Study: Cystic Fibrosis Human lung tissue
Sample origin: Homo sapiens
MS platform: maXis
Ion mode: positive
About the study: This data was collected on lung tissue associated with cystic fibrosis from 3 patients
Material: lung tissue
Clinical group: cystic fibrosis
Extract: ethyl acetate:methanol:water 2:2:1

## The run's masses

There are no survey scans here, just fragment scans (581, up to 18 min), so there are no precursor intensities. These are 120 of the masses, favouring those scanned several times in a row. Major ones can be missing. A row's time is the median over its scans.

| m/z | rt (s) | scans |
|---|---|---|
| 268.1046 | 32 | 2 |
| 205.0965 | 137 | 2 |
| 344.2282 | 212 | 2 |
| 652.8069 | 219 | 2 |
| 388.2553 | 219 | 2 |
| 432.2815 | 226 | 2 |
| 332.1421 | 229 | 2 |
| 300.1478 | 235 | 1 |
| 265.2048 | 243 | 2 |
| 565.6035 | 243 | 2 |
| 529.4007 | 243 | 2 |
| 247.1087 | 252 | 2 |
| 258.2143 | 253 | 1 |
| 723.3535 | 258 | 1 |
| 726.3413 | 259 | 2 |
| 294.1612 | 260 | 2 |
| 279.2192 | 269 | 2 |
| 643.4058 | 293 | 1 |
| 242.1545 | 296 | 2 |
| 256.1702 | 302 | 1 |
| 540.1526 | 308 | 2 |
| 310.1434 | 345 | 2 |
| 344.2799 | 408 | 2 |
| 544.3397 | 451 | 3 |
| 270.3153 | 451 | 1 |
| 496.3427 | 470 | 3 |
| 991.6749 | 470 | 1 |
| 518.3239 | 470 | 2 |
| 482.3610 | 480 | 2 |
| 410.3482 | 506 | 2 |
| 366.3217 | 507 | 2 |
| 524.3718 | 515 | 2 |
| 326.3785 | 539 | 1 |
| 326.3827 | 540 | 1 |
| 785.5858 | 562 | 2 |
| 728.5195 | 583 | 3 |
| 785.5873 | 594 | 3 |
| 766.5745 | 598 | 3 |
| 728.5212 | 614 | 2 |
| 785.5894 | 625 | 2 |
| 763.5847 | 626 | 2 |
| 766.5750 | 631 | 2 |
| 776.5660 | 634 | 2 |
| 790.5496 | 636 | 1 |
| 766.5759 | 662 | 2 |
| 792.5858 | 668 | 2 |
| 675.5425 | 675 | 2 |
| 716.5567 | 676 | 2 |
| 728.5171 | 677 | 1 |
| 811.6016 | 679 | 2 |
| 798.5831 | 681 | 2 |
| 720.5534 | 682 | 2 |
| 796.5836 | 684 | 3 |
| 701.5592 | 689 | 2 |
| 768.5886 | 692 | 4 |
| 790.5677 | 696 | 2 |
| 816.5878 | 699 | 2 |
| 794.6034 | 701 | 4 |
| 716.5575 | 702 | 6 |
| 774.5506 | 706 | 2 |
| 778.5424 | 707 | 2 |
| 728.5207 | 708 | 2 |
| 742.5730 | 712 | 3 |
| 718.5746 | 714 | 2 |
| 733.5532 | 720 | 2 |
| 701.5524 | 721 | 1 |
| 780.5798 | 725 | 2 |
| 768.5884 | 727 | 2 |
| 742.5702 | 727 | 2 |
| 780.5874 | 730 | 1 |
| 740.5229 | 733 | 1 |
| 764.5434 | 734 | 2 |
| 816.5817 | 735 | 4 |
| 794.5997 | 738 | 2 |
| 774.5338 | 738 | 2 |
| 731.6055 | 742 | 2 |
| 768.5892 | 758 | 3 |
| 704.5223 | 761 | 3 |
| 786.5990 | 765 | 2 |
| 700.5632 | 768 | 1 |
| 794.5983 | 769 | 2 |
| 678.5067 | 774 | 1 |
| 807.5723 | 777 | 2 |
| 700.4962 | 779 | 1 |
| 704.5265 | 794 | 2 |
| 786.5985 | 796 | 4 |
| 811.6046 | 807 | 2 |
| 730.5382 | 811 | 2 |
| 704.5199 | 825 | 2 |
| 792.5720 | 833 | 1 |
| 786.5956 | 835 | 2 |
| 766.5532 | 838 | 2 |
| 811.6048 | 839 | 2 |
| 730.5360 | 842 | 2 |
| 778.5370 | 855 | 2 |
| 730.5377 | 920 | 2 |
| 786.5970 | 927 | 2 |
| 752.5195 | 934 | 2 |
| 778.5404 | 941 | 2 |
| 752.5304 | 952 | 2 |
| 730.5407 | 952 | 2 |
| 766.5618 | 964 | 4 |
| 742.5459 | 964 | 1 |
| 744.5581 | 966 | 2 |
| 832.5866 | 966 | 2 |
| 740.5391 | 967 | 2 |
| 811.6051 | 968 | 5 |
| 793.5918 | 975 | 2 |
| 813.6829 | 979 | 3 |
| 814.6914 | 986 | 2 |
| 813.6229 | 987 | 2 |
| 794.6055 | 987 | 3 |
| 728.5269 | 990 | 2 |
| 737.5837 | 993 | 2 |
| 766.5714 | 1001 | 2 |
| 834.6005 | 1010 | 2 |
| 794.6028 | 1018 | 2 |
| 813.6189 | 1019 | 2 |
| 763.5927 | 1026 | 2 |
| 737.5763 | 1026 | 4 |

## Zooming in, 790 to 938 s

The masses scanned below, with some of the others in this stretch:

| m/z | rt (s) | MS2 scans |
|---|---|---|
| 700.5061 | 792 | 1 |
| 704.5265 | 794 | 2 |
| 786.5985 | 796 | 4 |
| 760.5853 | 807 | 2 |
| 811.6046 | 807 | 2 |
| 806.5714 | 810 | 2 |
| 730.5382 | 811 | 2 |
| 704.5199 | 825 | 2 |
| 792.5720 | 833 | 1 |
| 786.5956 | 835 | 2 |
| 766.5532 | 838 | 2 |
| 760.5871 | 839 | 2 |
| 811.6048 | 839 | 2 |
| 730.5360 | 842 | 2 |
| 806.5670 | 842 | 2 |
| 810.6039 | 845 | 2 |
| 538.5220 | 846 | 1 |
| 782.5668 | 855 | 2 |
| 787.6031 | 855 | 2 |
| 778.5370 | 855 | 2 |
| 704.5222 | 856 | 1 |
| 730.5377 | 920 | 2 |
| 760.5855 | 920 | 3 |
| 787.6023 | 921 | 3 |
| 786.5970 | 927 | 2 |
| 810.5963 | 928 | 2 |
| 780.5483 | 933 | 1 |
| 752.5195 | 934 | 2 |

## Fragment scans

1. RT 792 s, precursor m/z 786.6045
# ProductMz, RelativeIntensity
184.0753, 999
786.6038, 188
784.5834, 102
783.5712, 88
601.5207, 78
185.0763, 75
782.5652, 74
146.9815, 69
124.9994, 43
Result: Ion formula C44H85NO8P+; adduct and structure open. Class: Glycerophospholipids.
Peak formulas, by exact mass:
m/z 786.6038 precursor
m/z 601.5207 C39H69O4+

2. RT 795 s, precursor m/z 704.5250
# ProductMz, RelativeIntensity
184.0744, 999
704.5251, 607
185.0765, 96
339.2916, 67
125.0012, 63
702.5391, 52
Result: phosphatidylcholine; PC 30:1; C38H74NO8P; [M+H]+.
Peak formulas, by exact mass:
m/z 704.5251 precursor
m/z 339.2916 C21H39O3+

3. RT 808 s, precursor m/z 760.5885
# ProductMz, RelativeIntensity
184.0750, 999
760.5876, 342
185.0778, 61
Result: phosphatidylcholine; PC 34:1; C42H82NO8P; [M+H]+.

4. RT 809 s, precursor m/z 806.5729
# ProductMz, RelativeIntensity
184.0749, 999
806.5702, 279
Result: Level 3: PC 38:6 | C46H80NO8P | [M+H]+.

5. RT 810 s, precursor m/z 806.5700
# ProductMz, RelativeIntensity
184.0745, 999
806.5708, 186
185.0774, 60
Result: PC 38:6, C46H80NO8P, [M+H]+; phosphatidylcholine by its class-specific fragments. Only the total of carbons and double bonds is known.

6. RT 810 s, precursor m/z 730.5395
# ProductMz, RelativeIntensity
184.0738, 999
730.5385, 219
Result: Fragments are those of a phosphatidylcholine. Mass fits PC 32:2, C40H76NO8P, as [M+H]+.

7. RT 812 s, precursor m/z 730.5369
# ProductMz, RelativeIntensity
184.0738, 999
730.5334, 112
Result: [M+H]+ of PC 32:2, C40H76NO8P (rule-based lipid annotation). Sum composition; the individual chains are not resolved.

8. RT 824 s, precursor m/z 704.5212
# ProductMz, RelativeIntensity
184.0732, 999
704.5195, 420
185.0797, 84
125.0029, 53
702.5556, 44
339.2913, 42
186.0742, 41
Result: Level 3: PC 30:1 | C38H74NO8P | [M+H]+. Only the total of carbons and double bonds is known.
Peak formulas, by exact mass:
m/z 704.5195 precursor
m/z 339.2913 C21H39O3+
m/z 186.0742 C8H12NO4+

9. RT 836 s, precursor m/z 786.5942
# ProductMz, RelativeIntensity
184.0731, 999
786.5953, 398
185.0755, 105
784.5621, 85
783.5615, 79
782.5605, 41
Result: Ion formula C44H85NO8P+; adduct and structure open. Class: Glycerophospholipids.

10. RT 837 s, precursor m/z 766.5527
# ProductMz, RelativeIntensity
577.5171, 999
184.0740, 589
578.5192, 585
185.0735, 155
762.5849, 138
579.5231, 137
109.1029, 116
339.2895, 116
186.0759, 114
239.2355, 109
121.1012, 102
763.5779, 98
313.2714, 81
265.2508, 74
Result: Ion formula C40H81NO10P+; adduct and structure open.
Peak formulas, by exact mass:
m/z 339.2895 C21H39O3+
m/z 313.2714 C19H37O3+
m/z 265.2508 C18H33O+
m/z 239.2355 C16H31O+
m/z 121.1012 C9H13+
m/z 109.1029 C8H13+

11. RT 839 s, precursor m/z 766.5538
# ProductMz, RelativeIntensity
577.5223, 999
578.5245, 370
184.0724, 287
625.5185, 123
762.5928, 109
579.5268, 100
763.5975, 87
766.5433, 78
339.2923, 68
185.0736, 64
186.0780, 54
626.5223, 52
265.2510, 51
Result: Ion formula C40H81NO10P+; adduct and structure open. Class: Glycerophospholipids.
Peak formulas, by exact mass:
m/z 625.5185 C34H74O7P+
m/z 577.5223 C37H69O4+
m/z 265.2510 C18H33O+

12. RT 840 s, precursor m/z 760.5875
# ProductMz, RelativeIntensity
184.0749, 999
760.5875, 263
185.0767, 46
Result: Ion C42H83NO8P+, likely [M+H]+ of C42H82NO8P; structure open.

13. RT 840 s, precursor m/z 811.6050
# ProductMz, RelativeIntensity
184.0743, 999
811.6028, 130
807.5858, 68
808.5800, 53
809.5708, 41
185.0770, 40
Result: Likely the lipid PC 38:4 (C46H84NO8P, [M+H]+). What was isolated is the M+1 isotope of that ion.

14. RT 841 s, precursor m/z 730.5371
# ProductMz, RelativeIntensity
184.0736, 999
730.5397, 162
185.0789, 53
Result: PC 32:2, C40H76NO8P, [M+H]+; phosphatidylcholine by its class-specific fragments.

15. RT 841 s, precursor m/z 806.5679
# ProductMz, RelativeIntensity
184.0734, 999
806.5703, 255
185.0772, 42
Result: Ion C46H81NO8P+, likely [M+H]+ of C46H80NO8P; structure open. Class: Glycerophospholipids.

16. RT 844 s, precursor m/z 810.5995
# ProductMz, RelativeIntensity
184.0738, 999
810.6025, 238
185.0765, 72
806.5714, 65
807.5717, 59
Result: Level 3: PC 38:4 | C46H84NO8P | [M+H]+.

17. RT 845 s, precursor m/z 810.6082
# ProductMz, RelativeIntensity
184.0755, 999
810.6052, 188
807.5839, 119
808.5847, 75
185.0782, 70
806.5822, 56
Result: Ion C46H85NO8P+, likely [M+H]+ of C46H84NO8P; structure open.

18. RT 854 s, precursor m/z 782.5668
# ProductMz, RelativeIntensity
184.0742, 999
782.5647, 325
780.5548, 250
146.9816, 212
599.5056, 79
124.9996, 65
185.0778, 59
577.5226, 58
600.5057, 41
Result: Tentative: PC 34:1 (C42H82NO8P, [M+Na]+). Only the total of carbons and double bonds is known.
Peak formulas, by exact mass:
m/z 782.5647 precursor
m/z 146.9816 C2H5NaO4P+

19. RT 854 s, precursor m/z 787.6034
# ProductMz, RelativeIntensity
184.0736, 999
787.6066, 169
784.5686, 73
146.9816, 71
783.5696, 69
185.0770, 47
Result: Tentative composition C44H85NO8P+. What was isolated is the M+1 isotope of that ion.

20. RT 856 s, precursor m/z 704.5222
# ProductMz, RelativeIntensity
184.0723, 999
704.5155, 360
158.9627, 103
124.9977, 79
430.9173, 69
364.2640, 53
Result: PC 30:1, C38H74NO8P, [M+H]+; phosphatidylcholine by its class-specific fragments. Only the total of carbons and double bonds is known.

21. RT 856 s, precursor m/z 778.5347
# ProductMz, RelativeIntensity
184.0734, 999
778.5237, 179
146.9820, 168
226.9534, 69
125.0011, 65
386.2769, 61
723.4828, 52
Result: Ion formula C42H78NNaO8P+; adduct and structure open. Class: Glycerophospholipids. Another ion of the same compound would help confirm this.
Peak formulas, by exact mass:
m/z 386.2769 C19H42NNaO3P+
m/z 146.9820 C2H5NaO4P+

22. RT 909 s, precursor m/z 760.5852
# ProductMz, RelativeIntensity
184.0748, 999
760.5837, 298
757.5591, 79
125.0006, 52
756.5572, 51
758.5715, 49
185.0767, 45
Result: Fragments are those of a phosphatidylcholine. Mass fits PC 34:1, C42H82NO8P, as [M+H]+.

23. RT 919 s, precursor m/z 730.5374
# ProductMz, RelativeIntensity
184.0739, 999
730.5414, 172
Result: Ion formula C40H77NO8P+; adduct and structure open. Class: Glycerophospholipids.

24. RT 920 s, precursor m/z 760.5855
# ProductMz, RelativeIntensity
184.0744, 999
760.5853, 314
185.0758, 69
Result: Lipid: PC 34:1 (C42H82NO8P, [M+H]+).

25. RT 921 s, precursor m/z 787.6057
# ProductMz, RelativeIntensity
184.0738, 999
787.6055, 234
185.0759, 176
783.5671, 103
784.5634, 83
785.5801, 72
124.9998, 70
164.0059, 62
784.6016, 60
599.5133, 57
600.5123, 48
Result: Tentative composition C44H85NO8P+. What was isolated is the M+1 isotope of that ion.

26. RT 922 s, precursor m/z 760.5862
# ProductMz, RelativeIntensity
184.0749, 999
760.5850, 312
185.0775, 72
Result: Fragments are those of a phosphatidylcholine. Mass fits PC 34:1, C42H82NO8P, as [M+H]+.

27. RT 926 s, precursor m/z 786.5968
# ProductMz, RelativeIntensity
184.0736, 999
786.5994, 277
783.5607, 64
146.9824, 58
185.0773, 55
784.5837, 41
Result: Ion formula C44H85NO8P+; adduct and structure open. Class: Glycerophospholipids. A better scan would help confirm this.

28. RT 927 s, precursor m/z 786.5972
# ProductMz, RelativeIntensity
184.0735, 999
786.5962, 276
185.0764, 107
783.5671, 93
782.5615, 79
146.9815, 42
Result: Ion formula C44H85NO8P+; adduct and structure open. Class: Glycerophospholipids.

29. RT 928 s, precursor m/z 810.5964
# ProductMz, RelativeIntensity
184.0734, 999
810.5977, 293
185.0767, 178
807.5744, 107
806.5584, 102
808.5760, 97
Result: Ion C46H85NO8P+, likely [M+H]+ of C46H84NO8P; structure open. Class: Glycerophospholipids.

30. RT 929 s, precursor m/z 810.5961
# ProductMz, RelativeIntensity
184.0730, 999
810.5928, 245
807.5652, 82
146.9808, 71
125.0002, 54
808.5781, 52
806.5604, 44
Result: Ion C46H85NO8P+, likely [M+H]+ of C46H84NO8P; structure open.

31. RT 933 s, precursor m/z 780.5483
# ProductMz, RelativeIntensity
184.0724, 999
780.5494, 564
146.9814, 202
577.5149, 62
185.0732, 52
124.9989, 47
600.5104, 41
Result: Tentative composition C42H80NNaO8P+.
Peak formulas, by exact mass:
m/z 780.5494 precursor
m/z 146.9814 C2H5NaO4P+

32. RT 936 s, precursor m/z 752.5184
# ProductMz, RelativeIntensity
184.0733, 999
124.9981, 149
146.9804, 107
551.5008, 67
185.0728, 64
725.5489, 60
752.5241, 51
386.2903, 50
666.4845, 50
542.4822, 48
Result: Tentative composition C42H75NO8P+. A better scan would help confirm this.
Peak formulas, by exact mass:
m/z 752.5241 precursor
m/z 666.4845 C38H69NO6P+ loss of C4H6O2
m/z 386.2903 C21H40NO5+

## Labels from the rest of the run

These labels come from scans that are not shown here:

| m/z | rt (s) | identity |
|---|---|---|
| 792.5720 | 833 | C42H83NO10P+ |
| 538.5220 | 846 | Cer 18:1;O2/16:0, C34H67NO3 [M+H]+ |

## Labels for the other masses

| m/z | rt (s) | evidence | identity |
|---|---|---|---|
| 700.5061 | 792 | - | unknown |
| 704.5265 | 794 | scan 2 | PC 30:1, C38H74NO8P [M+H]+ |
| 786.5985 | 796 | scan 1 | C44H85NO8P+ |
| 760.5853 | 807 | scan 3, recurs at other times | PC 34:1, C42H82NO8P [M+H]+ (perhaps background, or a peak's tail) |
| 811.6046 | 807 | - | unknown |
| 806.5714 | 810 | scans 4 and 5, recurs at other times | PC 38:6, C46H80NO8P [M+H]+ (perhaps background, or a peak's tail) |
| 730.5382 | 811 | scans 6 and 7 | PC 32:2, C40H76NO8P [M+H]+ |
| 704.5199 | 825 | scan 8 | PC 30:1, C38H74NO8P [M+H]+ |
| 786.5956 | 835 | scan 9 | C44H85NO8P+ |
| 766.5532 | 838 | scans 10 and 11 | C40H81NO10P+ |
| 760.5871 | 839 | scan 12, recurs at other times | probably C42H82NO8P [M+H]+ (perhaps background, or a peak's tail) |
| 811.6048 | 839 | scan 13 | perhaps an isotope peak of C46H85NO8P+ |
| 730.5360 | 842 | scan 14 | PC 32:2, C40H76NO8P [M+H]+ |
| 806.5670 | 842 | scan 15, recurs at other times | probably C46H80NO8P [M+H]+ (perhaps background, or a peak's tail) |
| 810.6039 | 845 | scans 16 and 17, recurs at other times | PC 38:4, C46H84NO8P [M+H]+ (perhaps background, or a peak's tail) |
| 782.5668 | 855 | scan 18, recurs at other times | tentatively PC 34:1 or an isomer, C42H82NO8P [M+Na]+ (perhaps background, or a peak's tail) |
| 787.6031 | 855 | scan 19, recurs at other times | perhaps an isotope peak of C44H85NO8P+ (perhaps background, or a peak's tail) |
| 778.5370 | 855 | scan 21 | probably C42H78NNaO8P+ |
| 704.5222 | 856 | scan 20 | PC 30:1, C38H74NO8P [M+H]+ |
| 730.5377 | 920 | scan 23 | C40H77NO8P+ |
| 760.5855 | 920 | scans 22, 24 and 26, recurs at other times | PC 34:1, C42H82NO8P [M+H]+ (perhaps background, or a peak's tail) |
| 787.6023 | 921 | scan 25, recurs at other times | perhaps an isotope peak of C44H85NO8P+ (perhaps background, or a peak's tail) |
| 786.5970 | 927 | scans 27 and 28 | probably C44H85NO8P+ |
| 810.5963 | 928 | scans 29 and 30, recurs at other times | probably C46H84NO8P [M+H]+ (perhaps background, or a peak's tail) |
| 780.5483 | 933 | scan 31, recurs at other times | tentatively C42H80NNaO8P+ (perhaps background, or a peak's tail) |
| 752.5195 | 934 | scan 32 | tentatively C42H75NO8P+ |